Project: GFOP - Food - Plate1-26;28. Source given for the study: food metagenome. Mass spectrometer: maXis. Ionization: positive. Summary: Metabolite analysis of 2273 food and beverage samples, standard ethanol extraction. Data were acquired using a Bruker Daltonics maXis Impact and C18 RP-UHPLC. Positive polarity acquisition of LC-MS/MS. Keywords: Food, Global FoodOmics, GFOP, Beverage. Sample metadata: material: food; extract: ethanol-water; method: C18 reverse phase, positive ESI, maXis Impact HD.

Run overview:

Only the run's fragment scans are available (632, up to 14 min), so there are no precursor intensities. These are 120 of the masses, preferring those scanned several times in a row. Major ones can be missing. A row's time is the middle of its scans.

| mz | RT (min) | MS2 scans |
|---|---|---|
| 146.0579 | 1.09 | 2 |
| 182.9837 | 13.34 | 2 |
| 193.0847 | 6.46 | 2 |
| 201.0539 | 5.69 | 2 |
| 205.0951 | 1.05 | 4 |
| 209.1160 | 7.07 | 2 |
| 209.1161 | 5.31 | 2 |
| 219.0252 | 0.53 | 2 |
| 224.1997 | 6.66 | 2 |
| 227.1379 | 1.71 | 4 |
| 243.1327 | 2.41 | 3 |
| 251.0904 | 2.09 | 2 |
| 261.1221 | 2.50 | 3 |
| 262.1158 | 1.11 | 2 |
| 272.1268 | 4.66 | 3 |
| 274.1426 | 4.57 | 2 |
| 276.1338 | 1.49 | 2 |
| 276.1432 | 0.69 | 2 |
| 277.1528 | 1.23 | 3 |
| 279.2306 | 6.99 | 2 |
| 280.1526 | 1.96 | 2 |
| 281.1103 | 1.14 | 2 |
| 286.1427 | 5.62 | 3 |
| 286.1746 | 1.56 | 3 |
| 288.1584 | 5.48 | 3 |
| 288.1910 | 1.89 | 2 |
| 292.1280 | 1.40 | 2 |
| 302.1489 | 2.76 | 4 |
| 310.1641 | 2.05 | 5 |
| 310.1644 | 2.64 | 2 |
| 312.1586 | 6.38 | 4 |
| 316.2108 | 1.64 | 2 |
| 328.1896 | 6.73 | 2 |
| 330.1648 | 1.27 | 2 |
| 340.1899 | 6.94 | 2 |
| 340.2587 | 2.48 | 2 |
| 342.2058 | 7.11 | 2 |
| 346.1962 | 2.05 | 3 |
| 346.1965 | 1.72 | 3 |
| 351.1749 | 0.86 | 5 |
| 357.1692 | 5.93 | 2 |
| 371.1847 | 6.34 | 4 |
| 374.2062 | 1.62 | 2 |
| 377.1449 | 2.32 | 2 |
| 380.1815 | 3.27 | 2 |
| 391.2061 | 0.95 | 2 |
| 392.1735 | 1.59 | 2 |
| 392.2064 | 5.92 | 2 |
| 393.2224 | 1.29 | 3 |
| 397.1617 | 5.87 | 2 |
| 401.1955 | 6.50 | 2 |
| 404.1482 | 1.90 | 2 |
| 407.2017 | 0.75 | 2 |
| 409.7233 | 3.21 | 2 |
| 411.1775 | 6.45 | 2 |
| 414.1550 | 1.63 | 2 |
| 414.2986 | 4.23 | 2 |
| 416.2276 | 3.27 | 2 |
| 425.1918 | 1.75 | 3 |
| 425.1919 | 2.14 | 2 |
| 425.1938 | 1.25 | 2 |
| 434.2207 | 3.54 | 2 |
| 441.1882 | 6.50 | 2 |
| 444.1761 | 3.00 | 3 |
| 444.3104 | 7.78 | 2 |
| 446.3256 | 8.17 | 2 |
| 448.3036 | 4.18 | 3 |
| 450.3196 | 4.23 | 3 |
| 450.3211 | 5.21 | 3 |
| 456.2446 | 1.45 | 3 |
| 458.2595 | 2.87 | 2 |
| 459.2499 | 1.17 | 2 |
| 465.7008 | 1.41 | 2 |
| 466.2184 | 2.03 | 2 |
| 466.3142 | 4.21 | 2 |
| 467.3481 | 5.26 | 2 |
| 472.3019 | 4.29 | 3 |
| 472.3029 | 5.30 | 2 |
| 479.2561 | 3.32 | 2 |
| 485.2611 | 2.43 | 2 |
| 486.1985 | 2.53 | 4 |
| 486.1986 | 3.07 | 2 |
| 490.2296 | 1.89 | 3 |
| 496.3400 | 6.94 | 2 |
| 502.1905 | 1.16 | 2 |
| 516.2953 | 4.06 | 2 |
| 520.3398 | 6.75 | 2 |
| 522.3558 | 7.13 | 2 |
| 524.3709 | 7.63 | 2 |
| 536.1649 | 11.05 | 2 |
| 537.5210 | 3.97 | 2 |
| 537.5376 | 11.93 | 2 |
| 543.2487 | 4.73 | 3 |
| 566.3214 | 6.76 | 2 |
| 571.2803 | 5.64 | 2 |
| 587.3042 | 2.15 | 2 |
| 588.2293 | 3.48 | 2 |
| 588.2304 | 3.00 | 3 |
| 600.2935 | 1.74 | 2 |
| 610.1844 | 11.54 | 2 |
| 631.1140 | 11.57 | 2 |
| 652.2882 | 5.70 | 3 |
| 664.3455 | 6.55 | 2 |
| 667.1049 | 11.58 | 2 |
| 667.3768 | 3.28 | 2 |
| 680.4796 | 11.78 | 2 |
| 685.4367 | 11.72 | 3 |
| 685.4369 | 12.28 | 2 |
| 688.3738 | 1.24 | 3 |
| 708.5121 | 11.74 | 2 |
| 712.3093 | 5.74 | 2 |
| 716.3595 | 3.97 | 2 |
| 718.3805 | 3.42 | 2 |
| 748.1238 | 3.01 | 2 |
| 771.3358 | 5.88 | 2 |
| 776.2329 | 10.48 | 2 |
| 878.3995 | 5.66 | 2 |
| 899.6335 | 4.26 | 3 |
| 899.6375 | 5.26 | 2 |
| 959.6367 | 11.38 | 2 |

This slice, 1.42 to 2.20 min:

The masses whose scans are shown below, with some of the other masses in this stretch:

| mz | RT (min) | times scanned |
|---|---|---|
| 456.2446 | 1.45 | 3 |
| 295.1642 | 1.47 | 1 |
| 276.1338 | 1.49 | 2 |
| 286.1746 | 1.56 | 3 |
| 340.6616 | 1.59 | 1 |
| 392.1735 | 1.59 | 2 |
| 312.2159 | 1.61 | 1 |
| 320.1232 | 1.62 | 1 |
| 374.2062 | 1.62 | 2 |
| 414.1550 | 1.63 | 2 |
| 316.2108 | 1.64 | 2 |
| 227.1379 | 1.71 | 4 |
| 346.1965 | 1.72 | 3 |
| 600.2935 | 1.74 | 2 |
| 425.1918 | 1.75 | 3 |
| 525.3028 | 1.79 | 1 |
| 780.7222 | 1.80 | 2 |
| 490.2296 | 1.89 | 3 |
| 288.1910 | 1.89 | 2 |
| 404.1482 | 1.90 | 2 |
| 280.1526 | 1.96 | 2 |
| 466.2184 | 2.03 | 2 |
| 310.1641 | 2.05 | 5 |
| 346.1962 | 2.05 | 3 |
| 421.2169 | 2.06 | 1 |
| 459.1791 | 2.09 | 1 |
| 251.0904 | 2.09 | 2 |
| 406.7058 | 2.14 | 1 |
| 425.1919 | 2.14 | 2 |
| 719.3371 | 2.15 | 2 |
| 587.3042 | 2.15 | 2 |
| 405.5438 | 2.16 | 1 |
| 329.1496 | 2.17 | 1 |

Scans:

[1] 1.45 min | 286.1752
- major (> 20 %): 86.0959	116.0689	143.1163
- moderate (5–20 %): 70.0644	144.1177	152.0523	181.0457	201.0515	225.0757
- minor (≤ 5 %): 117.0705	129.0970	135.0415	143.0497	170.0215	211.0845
Likely formula C13H23N3O4 ([M+H]+, ion C13H24N3O4+). Likely class: Carboxylic acids and derivatives.
Peak assignments:
- m/z 143.1163 C7H15N2O+
- m/z 116.0689 C5H10NO2+
- m/z 86.0959 C5H12N+
- m/z 70.0644 C4H8N+
Chance of each structure for C13H23N3O4 [M+H]+:
- Gly-Leu-Pro, CC(C)CC(NC(=O)CN)C(=O)N1CCCC1C(=O)O: 0.26
- Gly-Ile-Pro, CCC(C)C(NC(=O)CN)C(=O)N1CCCC1C(=O)O: 0.11
- CC(C)CC(N)C(=O)NCC(=O)N1CCCC1C(=O)O: 0.05
- other: 0.58

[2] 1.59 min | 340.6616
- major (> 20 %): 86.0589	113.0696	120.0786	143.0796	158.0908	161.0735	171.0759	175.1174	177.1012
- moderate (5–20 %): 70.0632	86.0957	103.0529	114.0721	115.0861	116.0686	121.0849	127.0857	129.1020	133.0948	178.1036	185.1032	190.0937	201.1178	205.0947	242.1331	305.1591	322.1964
Low-mass fragments fit 133.0948 C5H13N2O2+, 116.0686 C5H10NO2+, 115.0861 C5H11N2O+, 86.0957 C5H12N+, 86.0589 C4H8NO+, 70.0632 C4H8N+. Formula: undetermined. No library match.

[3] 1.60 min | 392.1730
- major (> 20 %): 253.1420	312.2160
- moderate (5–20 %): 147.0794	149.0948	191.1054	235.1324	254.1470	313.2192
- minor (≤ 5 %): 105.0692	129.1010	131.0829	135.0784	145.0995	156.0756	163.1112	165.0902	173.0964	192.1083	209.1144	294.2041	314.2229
Neutral losses: SO3 to 312.2160. Candidate ion formulas, none certain: C17H30NO7S+, score 0.27. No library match.

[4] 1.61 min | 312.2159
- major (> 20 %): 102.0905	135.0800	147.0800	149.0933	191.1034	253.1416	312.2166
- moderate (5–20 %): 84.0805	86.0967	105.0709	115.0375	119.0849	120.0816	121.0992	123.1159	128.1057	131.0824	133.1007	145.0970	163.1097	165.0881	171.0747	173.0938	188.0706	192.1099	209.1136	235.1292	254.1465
Likely formula C17H30NO4 ([M]+, ion C17H30NO4+).
Peak assignments:
- m/z 312.2166 C17H30NO4+ precursor
- m/z 253.1416 C14H21O4+ (loss of C3H9N)
- m/z 235.1292 C14H19O3+
- m/z 209.1136 C12H17O3+
- m/z 165.0881 C10H13O2+
- m/z 163.1097 C11H15O+
- m/z 149.0933 C10H13O+
- m/z 147.0800 C10H11O+
- m/z 135.0800 C9H11O+
- m/z 133.1007 C10H13+
- m/z 128.1057 C7H14NO+
- m/z 123.1159 C9H15+
- m/z 121.0992 C9H13+
- m/z 119.0849 C9H11+
- m/z 115.0375 C5H7O3+
- m/z 102.0905 C5H12NO+
- m/z 86.0967 C5H12N+
- m/z 84.0805 C5H10N+
Chance of each structure for C17H30NO4 [M]+:
- C[N+](C)(C)CCOC(=O)CC1CCC(=O)C1CC=CCCO (in silico): 0.11
- other: 0.89

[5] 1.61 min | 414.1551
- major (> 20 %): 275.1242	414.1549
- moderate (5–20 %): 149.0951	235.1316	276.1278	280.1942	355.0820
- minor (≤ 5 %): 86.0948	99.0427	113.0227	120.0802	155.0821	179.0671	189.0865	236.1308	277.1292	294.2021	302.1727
Candidate ion formulas, none certain: C17H29NNaO7S+, score 0.09. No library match.

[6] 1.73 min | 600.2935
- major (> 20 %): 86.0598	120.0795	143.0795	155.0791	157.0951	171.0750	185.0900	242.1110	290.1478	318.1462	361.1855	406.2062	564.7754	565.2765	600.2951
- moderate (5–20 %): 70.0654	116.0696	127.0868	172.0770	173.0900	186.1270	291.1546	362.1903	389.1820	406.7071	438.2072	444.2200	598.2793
Low-mass fragments fit 127.0868 C6H11N2O+, 116.0696 C5H10NO2+, 86.0598 C4H8NO+, 70.0654 C4H8N+. Formula: undetermined. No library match.

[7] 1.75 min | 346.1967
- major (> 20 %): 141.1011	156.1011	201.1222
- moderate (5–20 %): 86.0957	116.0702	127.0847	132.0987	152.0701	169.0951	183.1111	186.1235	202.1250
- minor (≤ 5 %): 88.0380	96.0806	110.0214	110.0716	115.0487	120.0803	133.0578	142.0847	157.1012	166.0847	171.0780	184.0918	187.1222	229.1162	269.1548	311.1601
Likely formula C15H27N3O6 ([M+H]+, ion C15H28N3O6+).
Peak assignments:
- m/z 201.1222 C9H17N2O3+
- m/z 183.1111 C9H15N2O2+
- m/z 169.0951 C8H13N2O2+
- m/z 157.1012 C12H13+
- m/z 156.1011 C8H14NO2+
- m/z 152.0701 C8H10NO2+
- m/z 142.0847 C7H12NO2+
- m/z 141.1011 C7H13N2O+
- m/z 127.0847 C6H11N2O+
- m/z 116.0702 C5H10NO2+
- m/z 86.0957 C5H12N+
Chance of each structure for C15H27N3O6 [M+H]+:
- Asp-Ile-Val, CCC(C)C(NC(=O)C(N)CC(=O)O)C(=O)NC(C(=O)O)C(C)C: 0.15
- Asp-Leu-Val, CC(C)CC(NC(=O)C(N)CC(=O)O)C(=O)NC(C(=O)O)C(C)C: 0.12
- other: 0.73

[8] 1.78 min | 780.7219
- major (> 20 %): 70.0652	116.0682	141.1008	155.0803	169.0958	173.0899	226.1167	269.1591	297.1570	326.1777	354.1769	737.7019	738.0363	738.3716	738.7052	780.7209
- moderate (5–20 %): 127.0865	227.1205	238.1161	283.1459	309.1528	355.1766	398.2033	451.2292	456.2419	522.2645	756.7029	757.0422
Low-mass fragments fit 116.0682 C5H10NO2+, 70.0652 C4H8N+. Formula: undetermined. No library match.

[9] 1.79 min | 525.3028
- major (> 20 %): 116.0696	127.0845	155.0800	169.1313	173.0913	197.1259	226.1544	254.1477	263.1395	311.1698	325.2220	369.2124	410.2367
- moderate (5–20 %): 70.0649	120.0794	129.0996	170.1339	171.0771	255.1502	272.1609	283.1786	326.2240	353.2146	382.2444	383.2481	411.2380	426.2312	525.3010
Low-mass fragments fit 116.0696 C5H10NO2+, 70.0649 C4H8N+. Formula: undetermined. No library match.

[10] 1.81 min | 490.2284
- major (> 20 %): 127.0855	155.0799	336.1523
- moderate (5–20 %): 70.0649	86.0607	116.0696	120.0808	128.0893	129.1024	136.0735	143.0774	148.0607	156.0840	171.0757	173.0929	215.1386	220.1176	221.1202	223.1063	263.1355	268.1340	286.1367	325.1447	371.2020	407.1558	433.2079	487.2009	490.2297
Best ion formula, uncertain: C23H32N5O7+. The call may need more than this one scan.
Peak assignments:
- m/z 490.2297 C23H32N5O7+ precursor
- m/z 433.2079 C21H29N4O6+ (loss of C2H3NO)
- m/z 336.1523 C16H22N3O5+
- m/z 286.1367 C12H20N3O5+
- m/z 268.1340 C10H22NO7+
- m/z 263.1355 C14H19N2O3+
- m/z 223.1063 C11H15N2O3+
- m/z 221.1202 C7H17N4O4+
- m/z 215.1386 C10H19N2O3+
- m/z 171.0757 C7H11N2O3+
- m/z 155.0799 C7H11N2O2+
- m/z 136.0735 C8H10NO+
- m/z 129.1024 C6H13N2O+
- m/z 127.0855 C6H11N2O+
- m/z 120.0808 C8H10N+
- m/z 116.0696 C5H10NO2+
- m/z 86.0607 C4H8NO+
- m/z 70.0649 C4H8N+

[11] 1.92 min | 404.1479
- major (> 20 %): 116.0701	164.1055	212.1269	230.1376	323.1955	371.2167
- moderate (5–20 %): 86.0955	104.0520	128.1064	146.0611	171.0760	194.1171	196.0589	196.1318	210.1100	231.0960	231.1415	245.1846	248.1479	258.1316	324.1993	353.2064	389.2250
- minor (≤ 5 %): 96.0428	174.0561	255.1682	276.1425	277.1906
Low-mass fragments fit 116.0701 C5H10NO2+, 86.0955 C5H12N+. Formula: undetermined. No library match.

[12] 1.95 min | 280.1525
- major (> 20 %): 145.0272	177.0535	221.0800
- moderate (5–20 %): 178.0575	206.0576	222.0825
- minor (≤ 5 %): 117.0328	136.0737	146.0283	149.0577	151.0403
[M]+ of C15H22NO4, probably Feruloylcholine, COc1cc(C=CC(=O)OCC[N+](C)(C)C)ccc1O. Likely class: Cinnamic acids and derivatives.
Peak assignments:
- m/z 221.0800 C12H13O4+ (piece *CCOC(=O)C=Cc1ccc(O)c(OC)c1)
- m/z 177.0535 C10H9O3+ feruloyl acylium
- m/z 149.0577 C9H9O2+ (piece *C=Cc1ccc(O)c(OC)c1)
- m/z 145.0272 C9H5O2+
- m/z 117.0328 C8H5O+
Chance of each structure for C15H22NO4 [M]+:
- Feruloylcholine, COc1cc(C=CC(=O)OCC[N+](C)(C)C)ccc1O: 0.77
- COc1ccc(C=CC(=O)OCC[N+](C)(C)C)cc1O: 0.05
- other: 0.18

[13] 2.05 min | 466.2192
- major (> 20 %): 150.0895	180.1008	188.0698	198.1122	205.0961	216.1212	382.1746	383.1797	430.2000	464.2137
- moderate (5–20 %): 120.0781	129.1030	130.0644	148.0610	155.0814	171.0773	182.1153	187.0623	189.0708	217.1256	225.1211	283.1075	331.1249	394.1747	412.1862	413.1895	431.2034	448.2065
Likely formula C22H31N3O8 ([M+H]+, ion C22H32N3O8+). Likely class: Carboxylic acids and derivatives.
Peak assignments:
- m/z 448.2065 C22H30N3O7+ (loss of H2O)
- m/z 413.1895 C19H29N2O8+ (loss of C3H3N)
- m/z 412.1862 C22H26N3O5+ (loss of 3 H2O)
- m/z 394.1747 C22H24N3O4+
- m/z 382.1746 C21H24N3O4+
- m/z 331.1249 C17H19N2O5+
- m/z 225.1211 C11H17N2O3+
- m/z 216.1212 C10H18NO4+
- m/z 205.0961 C11H13N2O2+
- m/z 198.1122 C10H16NO3+
- m/z 188.0698 C11H10NO2+
- m/z 182.1153 C10H16NO2+
- m/z 180.1008 C10H14NO2+
- m/z 155.0814 C7H11N2O2+
- m/z 150.0895 C9H12NO+
- m/z 130.0644 C9H8N+
- m/z 120.0781 C8H10N+
Chance of each structure for C22H31N3O8 [M+H]+:
- CC(C)C(NCC(=O)C(O)C(O)C(O)CO)C(=O)NC(Cc1c[nH]c2ccccc12)C(=O)O (in silico): 0.12
- CC(C)C(NCC1(O)OC(CO)C(O)C1O)C(=O)NC(Cc1c[nH]c2ccccc12)C(=O)O (in silico): 0.07
- other: 0.81

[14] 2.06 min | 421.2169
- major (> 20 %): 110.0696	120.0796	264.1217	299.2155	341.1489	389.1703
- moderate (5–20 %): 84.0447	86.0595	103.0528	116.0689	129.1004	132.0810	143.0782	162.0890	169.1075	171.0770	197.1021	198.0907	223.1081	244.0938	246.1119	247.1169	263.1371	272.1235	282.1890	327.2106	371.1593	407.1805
Best ion formula, uncertain: C17H30N6NaO5+. Another ion of the same compound would help confirm this.
Peak assignments:
- m/z 341.1489 C11H22N6NaO5+ (loss of C6H8)
- m/z 263.1371 C14H19N2O3+
- m/z 246.1119 C14H16NO3+
- m/z 198.0907 C13H12NO+
- m/z 171.0770 C10H12NaO+
- m/z 169.1075 C7H13N4O+
- m/z 143.0782 C4H12N2NaO2+
- m/z 132.0810 C9H10N+
- m/z 129.1004 C6H13N2O+
- m/z 120.0796 C8H10N+
- m/z 116.0689 C5H10NO2+
- m/z 110.0696 C5H8N3+
- m/z 103.0528 C8H7+
- m/z 86.0595 C4H8NO+
- m/z 84.0447 C4H6NO+

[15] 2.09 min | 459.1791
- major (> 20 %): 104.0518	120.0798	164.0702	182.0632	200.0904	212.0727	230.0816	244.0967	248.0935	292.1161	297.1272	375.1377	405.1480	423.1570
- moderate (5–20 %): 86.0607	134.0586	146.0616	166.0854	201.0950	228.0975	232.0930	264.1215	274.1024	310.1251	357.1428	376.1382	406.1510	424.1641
Neutral losses: 2 H2O to 423.1570, 3 H2O to 405.1480, C6H10O5 to 297.1272. Low-mass fragments fit 120.0798 C8H10N+, 86.0607 C4H8NO+. Candidate ion formulas, none certain: C20H31N2O8S+, score 0.21. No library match.

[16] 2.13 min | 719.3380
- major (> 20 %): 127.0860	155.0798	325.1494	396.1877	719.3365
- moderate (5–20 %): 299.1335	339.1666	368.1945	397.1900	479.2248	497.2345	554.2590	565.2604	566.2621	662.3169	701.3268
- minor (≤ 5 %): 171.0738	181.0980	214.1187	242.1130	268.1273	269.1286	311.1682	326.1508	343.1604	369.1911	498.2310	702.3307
Neutral losses: H2O to 701.3268. Candidate ion formulas, none certain: C36H51N2O13+, score 0.21. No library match.

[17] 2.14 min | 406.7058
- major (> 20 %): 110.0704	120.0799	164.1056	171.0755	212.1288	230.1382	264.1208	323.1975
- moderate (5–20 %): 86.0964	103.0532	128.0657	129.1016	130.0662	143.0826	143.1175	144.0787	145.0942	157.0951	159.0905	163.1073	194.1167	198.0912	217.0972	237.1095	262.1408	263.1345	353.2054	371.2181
Low-mass fragments fit 145.0942 C6H13N2O2+, 120.0799 C8H10N+, 86.0964 C5H12N+. Formula: undetermined. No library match.

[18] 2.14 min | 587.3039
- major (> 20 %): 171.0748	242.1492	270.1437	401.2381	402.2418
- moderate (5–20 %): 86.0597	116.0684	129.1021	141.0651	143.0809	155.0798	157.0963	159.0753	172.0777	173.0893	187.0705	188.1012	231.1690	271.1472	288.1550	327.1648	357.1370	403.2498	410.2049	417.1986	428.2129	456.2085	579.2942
Low-mass fragments fit 116.0684 C5H10NO2+, 86.0597 C4H8NO+. Candidate ion formulas, none certain: C34H43N4O3S+, score 0.10. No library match.

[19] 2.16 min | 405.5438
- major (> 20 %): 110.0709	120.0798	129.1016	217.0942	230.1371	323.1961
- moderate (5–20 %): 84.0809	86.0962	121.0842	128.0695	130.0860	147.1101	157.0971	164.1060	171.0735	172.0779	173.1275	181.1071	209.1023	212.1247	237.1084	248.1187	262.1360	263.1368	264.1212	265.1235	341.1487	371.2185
Low-mass fragments fit 147.1101 C6H15N2O2+, 120.0798 C8H10N+, 86.0962 C5H12N+, 84.0809 C5H10N+. Formula: undetermined. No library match.

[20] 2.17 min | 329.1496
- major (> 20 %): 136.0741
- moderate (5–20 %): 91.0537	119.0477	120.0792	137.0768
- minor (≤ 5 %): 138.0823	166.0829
Putatively Tyr-Phe (C18H20N2O4, [M+H]+): NC(Cc1ccc(O)cc1)C(=O)NC(Cc1ccccc1)C(=O)O.
Peak assignments:
- m/z 136.0741 C8H10NO+ tyrosine immonium
- m/z 120.0792 C8H10N+ phenylalanine immonium
- m/z 119.0477 C8H7O+
- m/z 91.0537 C7H7+ benzyl/tropylium

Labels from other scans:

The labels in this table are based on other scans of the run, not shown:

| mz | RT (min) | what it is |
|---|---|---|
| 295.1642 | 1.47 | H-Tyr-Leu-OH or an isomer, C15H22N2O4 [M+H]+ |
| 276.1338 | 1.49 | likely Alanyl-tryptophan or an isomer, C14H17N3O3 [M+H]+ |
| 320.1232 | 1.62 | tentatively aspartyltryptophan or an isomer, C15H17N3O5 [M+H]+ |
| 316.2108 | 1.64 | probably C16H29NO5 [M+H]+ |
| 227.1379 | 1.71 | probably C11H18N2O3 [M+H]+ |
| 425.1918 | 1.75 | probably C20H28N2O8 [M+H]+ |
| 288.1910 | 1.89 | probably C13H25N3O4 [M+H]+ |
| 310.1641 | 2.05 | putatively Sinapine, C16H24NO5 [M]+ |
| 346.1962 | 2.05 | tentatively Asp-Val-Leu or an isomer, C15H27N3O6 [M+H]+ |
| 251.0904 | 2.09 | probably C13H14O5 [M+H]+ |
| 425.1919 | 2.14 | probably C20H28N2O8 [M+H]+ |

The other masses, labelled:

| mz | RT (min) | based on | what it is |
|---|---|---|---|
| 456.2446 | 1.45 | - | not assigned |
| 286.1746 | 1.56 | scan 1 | probably C13H23N3O4 [M+H]+ |
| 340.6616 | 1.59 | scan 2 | not assigned |
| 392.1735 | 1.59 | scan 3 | not assigned |
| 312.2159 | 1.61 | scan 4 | probably C17H30NO4 [M]+ |
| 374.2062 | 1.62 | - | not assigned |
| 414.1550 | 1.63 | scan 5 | not assigned |
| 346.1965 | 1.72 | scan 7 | probably C15H27N3O6 [M+H]+ |
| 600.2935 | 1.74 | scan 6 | not assigned |
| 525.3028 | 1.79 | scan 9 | not assigned |
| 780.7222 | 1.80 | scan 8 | not assigned |
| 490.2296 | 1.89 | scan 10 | tentatively C23H32N5O7+ |
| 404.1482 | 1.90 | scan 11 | not assigned |
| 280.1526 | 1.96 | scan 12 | likely Feruloylcholine, C15H22NO4 [M]+ |
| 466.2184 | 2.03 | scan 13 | probably C22H31N3O8 [M+H]+ |
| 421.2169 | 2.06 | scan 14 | tentatively C17H30N6NaO5+ |
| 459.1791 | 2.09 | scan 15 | not assigned |
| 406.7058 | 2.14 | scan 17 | not assigned |
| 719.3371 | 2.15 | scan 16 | not assigned |
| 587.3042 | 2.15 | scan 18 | not assigned |
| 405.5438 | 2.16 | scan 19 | not assigned |
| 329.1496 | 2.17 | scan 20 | putatively Tyr-Phe, C18H20N2O4 [M+H]+ |